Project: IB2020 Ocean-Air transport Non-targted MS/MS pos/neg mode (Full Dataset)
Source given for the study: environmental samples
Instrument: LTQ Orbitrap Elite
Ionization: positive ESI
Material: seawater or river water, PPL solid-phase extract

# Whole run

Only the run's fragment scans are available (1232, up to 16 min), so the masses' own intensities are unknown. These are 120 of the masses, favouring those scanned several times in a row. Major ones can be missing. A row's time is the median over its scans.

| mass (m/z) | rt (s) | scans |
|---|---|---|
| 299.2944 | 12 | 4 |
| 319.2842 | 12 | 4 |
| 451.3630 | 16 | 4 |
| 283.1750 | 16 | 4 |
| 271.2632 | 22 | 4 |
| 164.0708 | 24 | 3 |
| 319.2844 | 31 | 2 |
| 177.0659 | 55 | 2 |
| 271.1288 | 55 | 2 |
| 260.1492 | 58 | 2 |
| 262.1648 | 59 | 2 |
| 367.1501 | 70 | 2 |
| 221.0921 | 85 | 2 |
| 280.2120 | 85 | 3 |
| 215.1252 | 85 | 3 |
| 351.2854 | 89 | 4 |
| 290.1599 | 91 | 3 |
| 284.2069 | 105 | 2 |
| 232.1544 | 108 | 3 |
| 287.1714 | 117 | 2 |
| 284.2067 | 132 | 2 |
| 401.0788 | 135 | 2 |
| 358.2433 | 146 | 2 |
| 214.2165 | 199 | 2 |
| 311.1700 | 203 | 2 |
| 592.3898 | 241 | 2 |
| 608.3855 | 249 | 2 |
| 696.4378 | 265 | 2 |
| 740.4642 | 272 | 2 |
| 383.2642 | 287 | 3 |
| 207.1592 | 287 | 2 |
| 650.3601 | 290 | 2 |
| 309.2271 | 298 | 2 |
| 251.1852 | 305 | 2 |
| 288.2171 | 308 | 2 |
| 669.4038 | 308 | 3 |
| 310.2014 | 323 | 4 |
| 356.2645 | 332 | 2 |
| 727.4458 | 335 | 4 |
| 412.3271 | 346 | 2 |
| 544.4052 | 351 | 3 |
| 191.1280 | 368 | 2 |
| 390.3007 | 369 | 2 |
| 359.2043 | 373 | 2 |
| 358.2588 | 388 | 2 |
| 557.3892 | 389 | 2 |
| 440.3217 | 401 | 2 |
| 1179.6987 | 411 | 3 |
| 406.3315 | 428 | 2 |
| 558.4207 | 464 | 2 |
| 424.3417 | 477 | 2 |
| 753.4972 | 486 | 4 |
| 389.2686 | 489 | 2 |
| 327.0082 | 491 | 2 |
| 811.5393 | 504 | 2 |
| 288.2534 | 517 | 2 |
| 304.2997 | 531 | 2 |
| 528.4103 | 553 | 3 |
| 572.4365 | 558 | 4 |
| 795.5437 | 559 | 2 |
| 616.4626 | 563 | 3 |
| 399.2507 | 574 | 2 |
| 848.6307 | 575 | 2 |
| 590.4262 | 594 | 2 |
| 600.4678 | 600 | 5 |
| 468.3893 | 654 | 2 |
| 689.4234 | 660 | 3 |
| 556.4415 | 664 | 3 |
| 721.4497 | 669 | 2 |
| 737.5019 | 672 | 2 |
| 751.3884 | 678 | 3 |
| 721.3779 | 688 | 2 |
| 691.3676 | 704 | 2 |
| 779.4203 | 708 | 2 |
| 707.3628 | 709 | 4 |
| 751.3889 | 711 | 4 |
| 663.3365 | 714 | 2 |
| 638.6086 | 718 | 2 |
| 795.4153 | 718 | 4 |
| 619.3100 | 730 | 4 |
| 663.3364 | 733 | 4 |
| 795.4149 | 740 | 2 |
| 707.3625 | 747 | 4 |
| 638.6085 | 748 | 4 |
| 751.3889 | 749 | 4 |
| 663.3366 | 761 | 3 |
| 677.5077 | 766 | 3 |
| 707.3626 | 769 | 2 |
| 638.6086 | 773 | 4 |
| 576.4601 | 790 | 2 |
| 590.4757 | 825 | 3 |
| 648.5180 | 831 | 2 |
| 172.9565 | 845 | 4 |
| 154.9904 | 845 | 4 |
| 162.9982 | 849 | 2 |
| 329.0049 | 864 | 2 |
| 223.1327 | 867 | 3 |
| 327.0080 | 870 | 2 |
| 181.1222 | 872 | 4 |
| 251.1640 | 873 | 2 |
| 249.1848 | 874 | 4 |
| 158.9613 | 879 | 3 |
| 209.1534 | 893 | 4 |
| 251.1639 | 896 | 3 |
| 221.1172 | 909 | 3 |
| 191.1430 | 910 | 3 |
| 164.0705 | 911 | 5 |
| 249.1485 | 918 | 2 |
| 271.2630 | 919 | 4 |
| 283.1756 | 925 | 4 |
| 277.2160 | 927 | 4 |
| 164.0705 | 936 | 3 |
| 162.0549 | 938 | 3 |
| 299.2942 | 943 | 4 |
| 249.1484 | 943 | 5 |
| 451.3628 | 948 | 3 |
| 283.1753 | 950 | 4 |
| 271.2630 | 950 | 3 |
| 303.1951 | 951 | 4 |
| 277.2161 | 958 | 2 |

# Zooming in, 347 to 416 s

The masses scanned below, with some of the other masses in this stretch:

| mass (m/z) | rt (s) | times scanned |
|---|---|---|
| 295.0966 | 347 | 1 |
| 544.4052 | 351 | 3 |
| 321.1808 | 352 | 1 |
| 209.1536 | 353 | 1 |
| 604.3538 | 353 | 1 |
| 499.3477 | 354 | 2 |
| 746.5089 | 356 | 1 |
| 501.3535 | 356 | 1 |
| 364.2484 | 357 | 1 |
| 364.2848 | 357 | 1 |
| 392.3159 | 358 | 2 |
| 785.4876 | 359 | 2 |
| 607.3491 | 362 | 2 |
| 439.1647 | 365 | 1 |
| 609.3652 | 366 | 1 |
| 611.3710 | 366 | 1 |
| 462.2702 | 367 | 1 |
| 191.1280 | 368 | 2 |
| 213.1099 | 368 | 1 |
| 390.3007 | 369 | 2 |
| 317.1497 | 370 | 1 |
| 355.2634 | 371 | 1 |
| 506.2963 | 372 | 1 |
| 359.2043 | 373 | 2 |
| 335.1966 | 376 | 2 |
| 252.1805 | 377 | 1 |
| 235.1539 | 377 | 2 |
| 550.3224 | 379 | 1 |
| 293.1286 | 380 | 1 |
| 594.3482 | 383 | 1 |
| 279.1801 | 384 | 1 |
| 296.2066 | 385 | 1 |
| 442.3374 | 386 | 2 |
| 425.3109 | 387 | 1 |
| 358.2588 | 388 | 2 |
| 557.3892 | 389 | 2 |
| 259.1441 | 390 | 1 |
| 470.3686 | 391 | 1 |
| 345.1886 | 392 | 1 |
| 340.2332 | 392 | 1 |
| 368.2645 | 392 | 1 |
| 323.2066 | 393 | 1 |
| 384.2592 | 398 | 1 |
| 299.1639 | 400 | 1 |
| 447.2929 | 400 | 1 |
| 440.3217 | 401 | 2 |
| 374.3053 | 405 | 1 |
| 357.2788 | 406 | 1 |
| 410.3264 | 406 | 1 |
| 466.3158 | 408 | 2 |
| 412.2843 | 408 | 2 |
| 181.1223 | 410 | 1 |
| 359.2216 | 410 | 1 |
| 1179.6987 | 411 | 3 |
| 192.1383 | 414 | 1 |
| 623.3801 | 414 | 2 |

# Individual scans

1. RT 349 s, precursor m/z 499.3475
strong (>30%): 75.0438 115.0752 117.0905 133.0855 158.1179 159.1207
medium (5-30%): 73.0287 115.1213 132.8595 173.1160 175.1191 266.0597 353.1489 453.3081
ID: The ion is C24H51O10+. This scan alone may not settle the call.

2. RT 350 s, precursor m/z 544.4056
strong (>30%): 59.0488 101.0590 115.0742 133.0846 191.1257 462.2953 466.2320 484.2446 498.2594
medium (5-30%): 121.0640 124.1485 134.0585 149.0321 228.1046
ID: Best ion formula, uncertain: C26H58NO10+. This scan alone may not settle the call.

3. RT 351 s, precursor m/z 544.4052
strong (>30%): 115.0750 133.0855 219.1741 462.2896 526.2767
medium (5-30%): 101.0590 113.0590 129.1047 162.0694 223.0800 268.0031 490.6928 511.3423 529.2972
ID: Best ion formula, uncertain: C26H58NO10+. This scan alone may not settle the call.

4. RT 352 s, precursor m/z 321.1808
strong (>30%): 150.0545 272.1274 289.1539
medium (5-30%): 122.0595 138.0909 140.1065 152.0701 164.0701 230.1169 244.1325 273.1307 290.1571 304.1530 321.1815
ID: C17H25N2O4+; most likely C17H24N2O4 as [M+H]+. No structure assigned.
Fragment ions: 122.0595 C7H8NO+; 138.0909 C8H12NO+; 140.1065 C8H14NO+; 150.0545 C8H8NO2+; 152.0701 C8H10NO2+; 164.0701 C9H10NO2+; 230.1169 C14H16NO2+; 244.1325 C15H18NO2+; 272.1274 C16H18NO3+; 289.1539 C16H21N2O3+; 304.1530 C17H22NO4+; 321.1815 C17H25N2O4+ (precursor)

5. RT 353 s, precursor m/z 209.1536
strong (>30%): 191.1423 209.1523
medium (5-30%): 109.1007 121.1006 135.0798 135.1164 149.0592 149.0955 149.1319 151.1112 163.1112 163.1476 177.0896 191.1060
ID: The ion is C13H21O2+.
Fragment ions: 109.1007 C8H13+; 121.1006 C9H13+; 135.0798 C9H11O+; 135.1164 C10H15+; 149.0955 C10H13O+; 149.1319 C11H17+; 151.1112 C10H15O+; 163.1112 C11H15O+; 163.1476 C12H19+; 191.1423 C13H19O+; 209.1523 C13H21O2+ (precursor)

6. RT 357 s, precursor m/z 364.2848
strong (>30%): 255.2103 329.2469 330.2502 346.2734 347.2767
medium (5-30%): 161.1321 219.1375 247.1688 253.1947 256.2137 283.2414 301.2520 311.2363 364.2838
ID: The ion is C22H38NO3+.
Fragment ions: 161.1321 C12H17+; 219.1375 C14H19O2+; 247.1688 C16H23O2+; 253.1947 C19H25+; 255.2103 C19H27+; 283.2414 C21H31+; 301.2520 C21H33O+; 311.2363 C22H31O+; 329.2469 C22H33O2+; 346.2734 C22H36NO2+; 364.2838 C22H38NO3+ (precursor)

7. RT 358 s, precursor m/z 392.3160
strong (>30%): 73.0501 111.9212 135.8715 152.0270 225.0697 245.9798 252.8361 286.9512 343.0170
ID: The ion is C24H42NO3+. This scan alone may not settle the call.

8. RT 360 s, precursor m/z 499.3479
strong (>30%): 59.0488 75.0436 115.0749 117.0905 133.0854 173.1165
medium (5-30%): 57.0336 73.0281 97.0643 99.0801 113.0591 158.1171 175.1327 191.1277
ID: C24H51O10+; most likely C24H50O10 as [M+H]+. No structure assigned.
Fragment ions: 57.0336 C3H5O+; 59.0488 C3H7O+; 73.0281 C3H5O2+; 75.0436 C3H7O2+; 97.0643 C6H9O+; 99.0801 C6H11O+; 113.0591 C6H9O2+; 115.0749 C6H11O2+; 117.0905 C6H13O2+; 133.0854 C6H13O3+; 173.1165 C9H17O3+; 175.1327 C9H19O3+; 191.1277 C9H19O4+

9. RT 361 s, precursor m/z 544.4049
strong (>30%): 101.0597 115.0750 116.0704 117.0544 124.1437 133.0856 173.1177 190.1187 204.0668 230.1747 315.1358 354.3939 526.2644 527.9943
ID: Best ion formula, uncertain: C26H58NO10+. This scan alone may not settle the call.

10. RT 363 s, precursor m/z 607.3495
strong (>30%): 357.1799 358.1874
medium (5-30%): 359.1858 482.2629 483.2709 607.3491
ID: Best ion formula, uncertain: C34H47N4O6+.
Ranked candidates for C34H46N4O6 [M+H]+: CCC1=C(C)C(Cc2[nH]c(C=C3N=C(CC4NC(=O)C(C)C4CC)C(C)=C3CCC(=O)O)c(CCC(=O)OC)c2C)NC1=O (in silico), p=0.14; CCC1=C(C)C(Cc2[nH]c(C=C3N=C(CC4NC(=O)C(C)C4CC)C(C)=C3CCC(=O)OC)c(CCC(=O)O)c2C)NC1=O (in silico), p=0.03; something else, p=0.83
Fragment ions: 357.1799 C20H25N2O4+; 358.1874 C20H26N2O4+•; 482.2629 C27H36N3O5+; 483.2709 C29H39O6+; 607.3491 C34H47N4O6+ (precursor)

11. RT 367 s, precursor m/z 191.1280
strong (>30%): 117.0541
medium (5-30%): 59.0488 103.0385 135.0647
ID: C9H19O4+; most likely C9H18O4 as [M+H]+. No structure assigned.
Fragment ions: 59.0488 C3H7O+; 103.0385 C4H7O3+; 117.0541 C5H9O3+; 135.0647 C5H11O4+

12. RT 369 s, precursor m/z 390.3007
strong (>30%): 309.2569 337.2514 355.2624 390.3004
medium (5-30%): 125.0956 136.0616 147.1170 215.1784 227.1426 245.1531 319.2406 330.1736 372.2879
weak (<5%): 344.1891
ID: C24H40NO3+; most likely C24H39NO3 as [M+H]+. No structure assigned. Class: Steroids and steroid derivatives.
Fragment ions: 125.0956 C8H13O+; 147.1170 C11H15+; 215.1784 C16H23+; 245.1531 C16H21O2+; 309.2569 C23H33+; 319.2406 C24H31+; 337.2514 C24H33O+; 355.2624 C24H35O2+; 372.2879 C24H38NO2+; 390.3004 C24H40NO3+ (precursor)

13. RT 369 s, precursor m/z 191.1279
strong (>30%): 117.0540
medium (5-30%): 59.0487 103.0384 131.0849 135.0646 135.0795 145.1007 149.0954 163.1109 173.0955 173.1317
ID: C9H19O4+; most likely C9H18O4 as [M+H]+. No structure assigned.
Fragment ions: 59.0487 C3H7O+; 103.0384 C4H7O3+; 117.0540 C5H9O3+; 135.0646 C5H11O4+

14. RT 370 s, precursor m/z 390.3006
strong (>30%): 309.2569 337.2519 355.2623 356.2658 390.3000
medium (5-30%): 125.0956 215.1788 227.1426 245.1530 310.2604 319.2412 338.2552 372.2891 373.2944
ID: The ion is C24H40NO3+. Class: Steroids and steroid derivatives.
Fragment ions: 125.0956 C8H13O+; 215.1788 C16H23+; 245.1530 C16H21O2+; 309.2569 C23H33+; 319.2412 C24H31+; 337.2519 C24H33O+; 355.2623 C24H35O2+; 372.2891 C24H38NO2+; 390.3000 C24H40NO3+ (precursor)

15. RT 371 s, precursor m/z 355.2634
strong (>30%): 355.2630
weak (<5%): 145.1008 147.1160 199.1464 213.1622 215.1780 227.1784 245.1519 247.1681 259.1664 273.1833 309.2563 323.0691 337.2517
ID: C24H35O2+; most likely C24H38O4 as [M+H-2H2O]+. No structure assigned.
Fragment ions: 145.1008 C11H13+; 147.1160 C11H15+; 199.1464 C15H19+; 213.1622 C16H21+; 215.1780 C16H23+; 227.1784 C17H23+; 245.1519 C16H21O2+; 247.1681 C16H23O2+; 273.1833 C18H25O2+; 309.2563 C23H33+; 337.2517 C24H33O+; 355.2630 C24H35O2+ (precursor)

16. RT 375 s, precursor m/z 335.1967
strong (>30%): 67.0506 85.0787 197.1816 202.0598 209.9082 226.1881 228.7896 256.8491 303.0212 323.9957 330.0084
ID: The ion is C18H27N2O4+. This scan alone may not settle the call.

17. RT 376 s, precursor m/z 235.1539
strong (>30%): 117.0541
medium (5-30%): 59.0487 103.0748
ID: Tentatively methyl 2-[2-(2-butoxyethoxy)ethoxy]acetate, CCCCOCCOCCOCC(=O)OC or a related isomer (C11H22O5, [M+H]+).
Ranked candidates for C11H22O5 [M+H]+: methyl 2-[2-(2-butoxyethoxy)ethoxy]acetate, CCCCOCCOCCOCC(=O)OC, p=0.38; something else, p=0.62
Fragment ions: 59.0487 C3H7O+; 103.0748 C5H11O2+; 117.0541 C5H9O3+

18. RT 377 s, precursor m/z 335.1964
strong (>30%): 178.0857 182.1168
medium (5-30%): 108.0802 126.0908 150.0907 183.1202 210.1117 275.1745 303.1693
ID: C18H27N2O4+; most likely C18H26N2O4 as [M+H]+. No structure assigned.
Fragment ions: 108.0802 C7H10N+; 126.0908 C7H12NO+; 150.0907 C9H12NO+; 178.0857 C10H12NO2+; 182.1168 C10H16NO2+; 210.1117 C11H16NO3+; 275.1745 C16H23N2O2+; 303.1693 C17H23N2O3+

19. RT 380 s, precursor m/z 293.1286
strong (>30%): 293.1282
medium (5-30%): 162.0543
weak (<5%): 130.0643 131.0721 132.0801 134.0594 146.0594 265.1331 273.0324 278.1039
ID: C18H17N2O2+; most likely C18H16N2O2 as [M+H]+. No structure assigned. Class: Indoles and derivatives.
Fragment ions: 130.0643 C9H8N+; 132.0801 C9H10N+; 134.0594 C8H8NO+; 146.0594 C9H8NO+; 162.0543 C9H8NO2+; 265.1331 C17H17N2O+; 278.1039 C17H14N2O2+•; 293.1282 C18H17N2O2+ (precursor)

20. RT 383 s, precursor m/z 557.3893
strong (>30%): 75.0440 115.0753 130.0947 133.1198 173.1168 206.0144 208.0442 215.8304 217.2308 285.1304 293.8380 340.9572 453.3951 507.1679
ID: The ion is C27H57O11+. This scan alone may not settle the call.

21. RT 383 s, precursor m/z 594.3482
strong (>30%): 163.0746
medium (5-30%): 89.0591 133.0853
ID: C28H52NO12+; most likely C28H48O12 as [M+NH4]+. No structure assigned. Class: Benzene and substituted derivatives.
Ranked candidates for C28H48O12 [M+NH4]+: O=C(Cc1ccccc1)OCCOCCOCCOCCOCCOCCOCCOCCOCCOCCO (in silico), p=0.21; O=C(CCOCCOCCOCCOCCOCCOCCOCCOCCOCCO)OCc1ccccc1, p=0.04; something else, p=0.75
Fragment ions: 89.0591 C4H9O2+; 133.0853 C6H13O3+; 163.0746 C10H11O2+

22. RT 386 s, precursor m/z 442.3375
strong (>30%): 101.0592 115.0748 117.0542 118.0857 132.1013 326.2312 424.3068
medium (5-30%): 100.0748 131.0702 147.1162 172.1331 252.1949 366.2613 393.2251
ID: The ion is C21H48NO8+. This scan alone may not settle the call.
Fragment ions: 101.0592 C5H9O2+; 115.0748 C6H11O2+; 117.0542 C5H9O3+; 131.0702 C6H11O3+; 147.1162 C11H15+; 172.1331 C9H18NO2+; 326.2312 C18H32NO4+

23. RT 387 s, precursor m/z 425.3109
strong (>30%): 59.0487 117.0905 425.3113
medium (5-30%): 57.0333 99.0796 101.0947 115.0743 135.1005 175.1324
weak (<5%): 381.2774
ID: Level 2: PPG (7) | C21H44O8 | [M+H]+ | CC(O)COC(C)COC(C)COC(C)COC(C)COC(C)COC(C)CO.
Fragment ions: 57.0333 C3H5O+; 59.0487 C3H7O+; 99.0796 C6H11O+; 115.0743 C6H11O2+; 117.0905 C6H13O2+; 175.1324 C9H19O3+; 425.3113 C21H45O8+ (precursor)

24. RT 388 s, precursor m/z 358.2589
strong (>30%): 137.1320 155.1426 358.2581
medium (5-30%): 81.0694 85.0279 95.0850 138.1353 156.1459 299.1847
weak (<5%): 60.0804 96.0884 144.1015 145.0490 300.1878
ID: The ion is C19H36NO5+.
Fragment ions: 60.0804 C3H10N+; 81.0694 C6H9+; 85.0279 C4H5O2+; 95.0850 C7H11+; 137.1320 C10H17+; 144.1015 C7H14NO2+; 145.0490 C6H9O4+; 155.1426 C10H19O+; 299.1847 C16H27O5+; 358.2581 C19H36NO5+ (precursor)

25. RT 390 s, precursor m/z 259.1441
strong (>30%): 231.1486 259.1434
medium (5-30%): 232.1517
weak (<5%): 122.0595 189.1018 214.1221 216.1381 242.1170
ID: The ion is C15H19N2O2+.
Fragment ions: 122.0595 C7H8NO+; 189.1018 C11H13N2O+; 214.1221 C14H16NO+; 216.1381 C14H18NO+; 231.1486 C14H19N2O+; 242.1170 C15H16NO2+; 259.1434 C15H19N2O2+ (precursor)

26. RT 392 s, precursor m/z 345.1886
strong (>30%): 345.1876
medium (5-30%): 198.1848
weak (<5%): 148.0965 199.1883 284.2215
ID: The ion is C15H30NaO7+. This ion alone may not settle the call.

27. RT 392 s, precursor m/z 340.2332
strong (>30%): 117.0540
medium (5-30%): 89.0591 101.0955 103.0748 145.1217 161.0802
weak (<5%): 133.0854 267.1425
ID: Likely CCCCOCCOCCOCCOCCOCC(=O)OC (C15H30O7, [M+NH4]+).
Ranked candidates for C15H30O7 [M+NH4]+: CCCCOCCOCCOCCOCCOCC(=O)OC, p=0.73; something else, p=0.27
Fragment ions: 89.0591 C4H9O2+; 101.0955 C6H13O+ (*CCOCCCC); 103.0748 C5H11O2+; 117.0540 C5H9O3+ (*CCOCC(=O)OC); 133.0854 C6H13O3+; 145.1217 C8H17O2+ (*CCOCCOCCCC); 161.0802 C7H13O4+ (*CCOCCOCC(=O)OC); 267.1425 C11H23O7+ (*OCCOCCOCCOCCOCC(=O)OC)

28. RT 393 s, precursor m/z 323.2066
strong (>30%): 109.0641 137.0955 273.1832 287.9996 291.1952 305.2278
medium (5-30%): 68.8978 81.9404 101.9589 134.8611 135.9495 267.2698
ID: Best ion formula, uncertain: C15H31O7+. This ion alone may not settle the call.

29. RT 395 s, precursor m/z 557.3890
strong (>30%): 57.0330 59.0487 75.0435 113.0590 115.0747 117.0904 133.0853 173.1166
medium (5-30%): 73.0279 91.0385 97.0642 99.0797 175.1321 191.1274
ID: The ion is C27H57O11+.
Fragment ions: 57.0330 C3H5O+; 59.0487 C3H7O+; 73.0279 C3H5O2+; 75.0435 C3H7O2+; 91.0385 C3H7O3+; 97.0642 C6H9O+; 99.0797 C6H11O+; 113.0590 C6H9O2+; 115.0747 C6H11O2+; 117.0904 C6H13O2+; 133.0853 C6H13O3+; 173.1166 C9H17O3+; 175.1321 C9H19O3+; 191.1274 C9H19O4+

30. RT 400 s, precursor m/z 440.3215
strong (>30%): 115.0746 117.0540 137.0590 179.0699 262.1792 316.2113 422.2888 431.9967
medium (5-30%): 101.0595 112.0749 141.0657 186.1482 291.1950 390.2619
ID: The ion is C21H46NO8+. This scan alone may not settle the call.

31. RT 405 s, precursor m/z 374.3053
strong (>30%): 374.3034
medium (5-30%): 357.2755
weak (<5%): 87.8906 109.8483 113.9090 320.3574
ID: The ion is C24H40NO2+.

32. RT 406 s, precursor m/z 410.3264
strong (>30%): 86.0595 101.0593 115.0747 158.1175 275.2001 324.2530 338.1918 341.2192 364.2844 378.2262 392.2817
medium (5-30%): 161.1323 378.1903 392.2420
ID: Best ion formula, uncertain: C24H44NO4+.

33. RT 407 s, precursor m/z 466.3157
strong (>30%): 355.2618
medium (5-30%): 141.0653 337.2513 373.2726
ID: The ion is C26H44NO6+.
Fragment ions: 337.2513 C24H33O+; 355.2618 C24H35O2+; 373.2726 C24H37O3+

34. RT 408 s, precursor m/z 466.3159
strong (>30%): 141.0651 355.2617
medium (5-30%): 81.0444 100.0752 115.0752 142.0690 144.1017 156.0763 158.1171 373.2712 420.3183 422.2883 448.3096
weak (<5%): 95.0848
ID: Best ion formula, uncertain: C26H44NO6+. This scan alone may not settle the call.

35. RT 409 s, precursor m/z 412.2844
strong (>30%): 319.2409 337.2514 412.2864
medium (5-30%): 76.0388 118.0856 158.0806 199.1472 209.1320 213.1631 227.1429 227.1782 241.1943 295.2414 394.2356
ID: Losses from the precursor: C2H5NO2 to 337.2514. Formula candidates: C26H38NO3+ 0.85. Assuming C26H38NO3+: assigned product ions: 337.2514 C24H33O+, 319.2409 C24H31+, 295.2414 C22H31+, 241.1943 C18H25+, 227.1782 C17H23+, 227.1429 C16H19O+, 213.1631 C16H21+, 209.1320 C16H17+, 199.1472 C15H19+, 158.0806 C7H12NO3+, 118.0856 C5H12NO2+, 76.0388 C2H6NO2+. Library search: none.

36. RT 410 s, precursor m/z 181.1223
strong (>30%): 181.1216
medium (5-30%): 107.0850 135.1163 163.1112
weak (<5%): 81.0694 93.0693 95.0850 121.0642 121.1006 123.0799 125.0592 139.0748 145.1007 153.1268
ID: Level 2: Dihydroactinidiolide | C11H16O2 | [M+H]+ | CC1(C)CCCC2(C)OC(=O)C=C12 No standard was run, so an isomer is possible.
Fragment ions: 81.0694 C6H9+; 93.0693 C7H9+; 95.0850 C7H11+; 107.0850 C8H11+; 121.1006 C9H13+; 123.0799 C8H11O+; 125.0592 C7H9O2+; 135.1163 C10H15+; 139.0748 C8H11O2+; 145.1007 C11H13+; 153.1268 C10H17O+; 163.1112 C11H15O+; 181.1216 C11H17O2+ (precursor)

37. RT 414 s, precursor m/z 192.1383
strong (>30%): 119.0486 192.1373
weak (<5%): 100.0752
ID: The ion is C12H18NO+.
Fragment ions: 100.0752 C5H10NO+; 119.0486 C8H7O+; 192.1373 C12H18NO+ (precursor)

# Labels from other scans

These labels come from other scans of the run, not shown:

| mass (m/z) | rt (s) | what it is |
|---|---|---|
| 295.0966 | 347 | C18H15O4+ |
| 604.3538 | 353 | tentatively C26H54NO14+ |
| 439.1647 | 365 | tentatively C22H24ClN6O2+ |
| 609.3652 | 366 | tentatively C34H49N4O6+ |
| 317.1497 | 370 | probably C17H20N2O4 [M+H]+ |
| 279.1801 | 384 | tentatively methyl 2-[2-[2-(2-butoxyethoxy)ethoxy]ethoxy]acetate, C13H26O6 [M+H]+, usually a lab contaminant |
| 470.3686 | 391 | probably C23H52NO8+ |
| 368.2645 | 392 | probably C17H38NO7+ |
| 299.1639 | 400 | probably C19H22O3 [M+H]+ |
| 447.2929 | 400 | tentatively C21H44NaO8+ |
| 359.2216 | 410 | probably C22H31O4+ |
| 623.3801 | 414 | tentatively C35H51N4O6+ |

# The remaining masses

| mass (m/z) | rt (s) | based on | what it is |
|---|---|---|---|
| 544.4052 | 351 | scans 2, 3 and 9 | tentatively C26H58NO10+ |
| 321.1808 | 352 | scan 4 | probably C17H24N2O4 [M+H]+ |
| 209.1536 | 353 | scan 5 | C13H21O2+ |
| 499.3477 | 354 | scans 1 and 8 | probably C24H50O10 [M+H]+ |
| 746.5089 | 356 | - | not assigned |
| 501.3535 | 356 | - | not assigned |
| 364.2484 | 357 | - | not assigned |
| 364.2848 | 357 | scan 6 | C22H38NO3+ |
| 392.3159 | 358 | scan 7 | probably C24H42NO3+ |
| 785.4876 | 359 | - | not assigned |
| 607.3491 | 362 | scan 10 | tentatively C34H47N4O6+ |
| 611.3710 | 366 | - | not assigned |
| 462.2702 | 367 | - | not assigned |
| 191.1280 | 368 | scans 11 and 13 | probably C9H18O4 [M+H]+ |
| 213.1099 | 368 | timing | probably [M+Na]+ of the molecule that gives 191.1280 (C9H18O4) |
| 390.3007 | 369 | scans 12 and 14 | probably C24H39NO3 [M+H]+ |
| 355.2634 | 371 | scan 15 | probably C24H38O4 [M+H-2H2O]+ |
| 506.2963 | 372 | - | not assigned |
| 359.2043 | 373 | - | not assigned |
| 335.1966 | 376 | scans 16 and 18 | probably C18H26N2O4 [M+H]+ |
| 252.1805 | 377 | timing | probably [M+NH4]+ of the molecule that gives 235.1539 (tentatively methyl 2-[2-(2-butoxyethoxy)ethoxy]acetate or an isomer), usually a lab contaminant |
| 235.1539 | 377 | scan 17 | tentatively methyl 2-[2-(2-butoxyethoxy)ethoxy]acetate or an isomer, C11H22O5 [M+H]+, usually a lab contaminant |
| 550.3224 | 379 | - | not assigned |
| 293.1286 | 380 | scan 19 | probably C18H16N2O2 [M+H]+ |
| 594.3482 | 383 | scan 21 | probably C28H48O12 [M+NH4]+ |
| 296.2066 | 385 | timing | probably [M+NH4]+ of the molecule that gives 279.1801 (C13H26O6), usually a lab contaminant |
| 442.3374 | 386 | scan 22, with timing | probably [M+NH4]+ of the molecule that gives 425.3109 (putatively PPG (7)), usually a lab contaminant |
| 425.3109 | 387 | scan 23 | putatively PPG (7), C21H44O8 [M+H]+, usually a lab contaminant |
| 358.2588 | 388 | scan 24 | C19H36NO5+ |
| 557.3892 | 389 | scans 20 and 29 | probably C27H57O11+ |
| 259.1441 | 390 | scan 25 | C15H19N2O2+ |
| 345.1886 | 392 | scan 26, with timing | probably [M+Na]+ of the molecule that gives 340.2332 (likely CCCCOCCOCCOCCOCCOCC(=O)OC), usually a lab contaminant |
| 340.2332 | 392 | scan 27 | likely CCCCOCCOCCOCCOCCOCC(=O)OC, C15H30O7 [M+NH4]+, usually a lab contaminant |
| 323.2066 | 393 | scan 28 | tentatively C15H31O7+ |
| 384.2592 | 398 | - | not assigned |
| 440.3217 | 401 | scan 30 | probably C21H46NO8+ |
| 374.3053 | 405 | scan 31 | probably C24H40NO2+ |
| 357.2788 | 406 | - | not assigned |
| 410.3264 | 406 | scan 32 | tentatively C24H44NO4+ |
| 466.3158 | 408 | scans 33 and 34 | C26H44NO6+ |
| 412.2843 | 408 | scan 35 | not assigned |
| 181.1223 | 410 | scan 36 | putatively Dihydroactinidiolide, C11H16O2 [M+H]+ |
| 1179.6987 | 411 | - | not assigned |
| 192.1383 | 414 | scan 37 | C12H18NO+ |

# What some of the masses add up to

- At 368 s, 2 masses probably come from one molecule, C9H18O4: 191.1280 [M+H]+ and 213.1099 [M+Na]+.
- At 377 s, 2 masses probably come from one molecule, tentatively methyl 2-[2-(2-butoxyethoxy)ethoxy]acetate or an isomer (C11H22O5), usually a lab contaminant: 235.1539 [M+H]+ and 252.1805 [M+NH4]+.
- At 384 s, 2 masses probably come from one molecule, tentatively methyl 2-[2-[2-(2-butoxyethoxy)ethoxy]ethoxy]acetate (C13H26O6), usually a lab contaminant: 279.1801 [M+H]+ and 296.2066 [M+NH4]+.
- At 387 s, 2 masses probably come from one molecule, putatively PPG (7) (C21H44O8), usually a lab contaminant: 425.3109 [M+H]+ and 442.3374 [M+NH4]+.
- At 392 s, 2 masses probably come from one molecule, likely CCCCOCCOCCOCCOCCOCC(=O)OC (C15H30O7), usually a lab contaminant: 340.2332 [M+NH4]+ and 345.1886 [M+Na]+.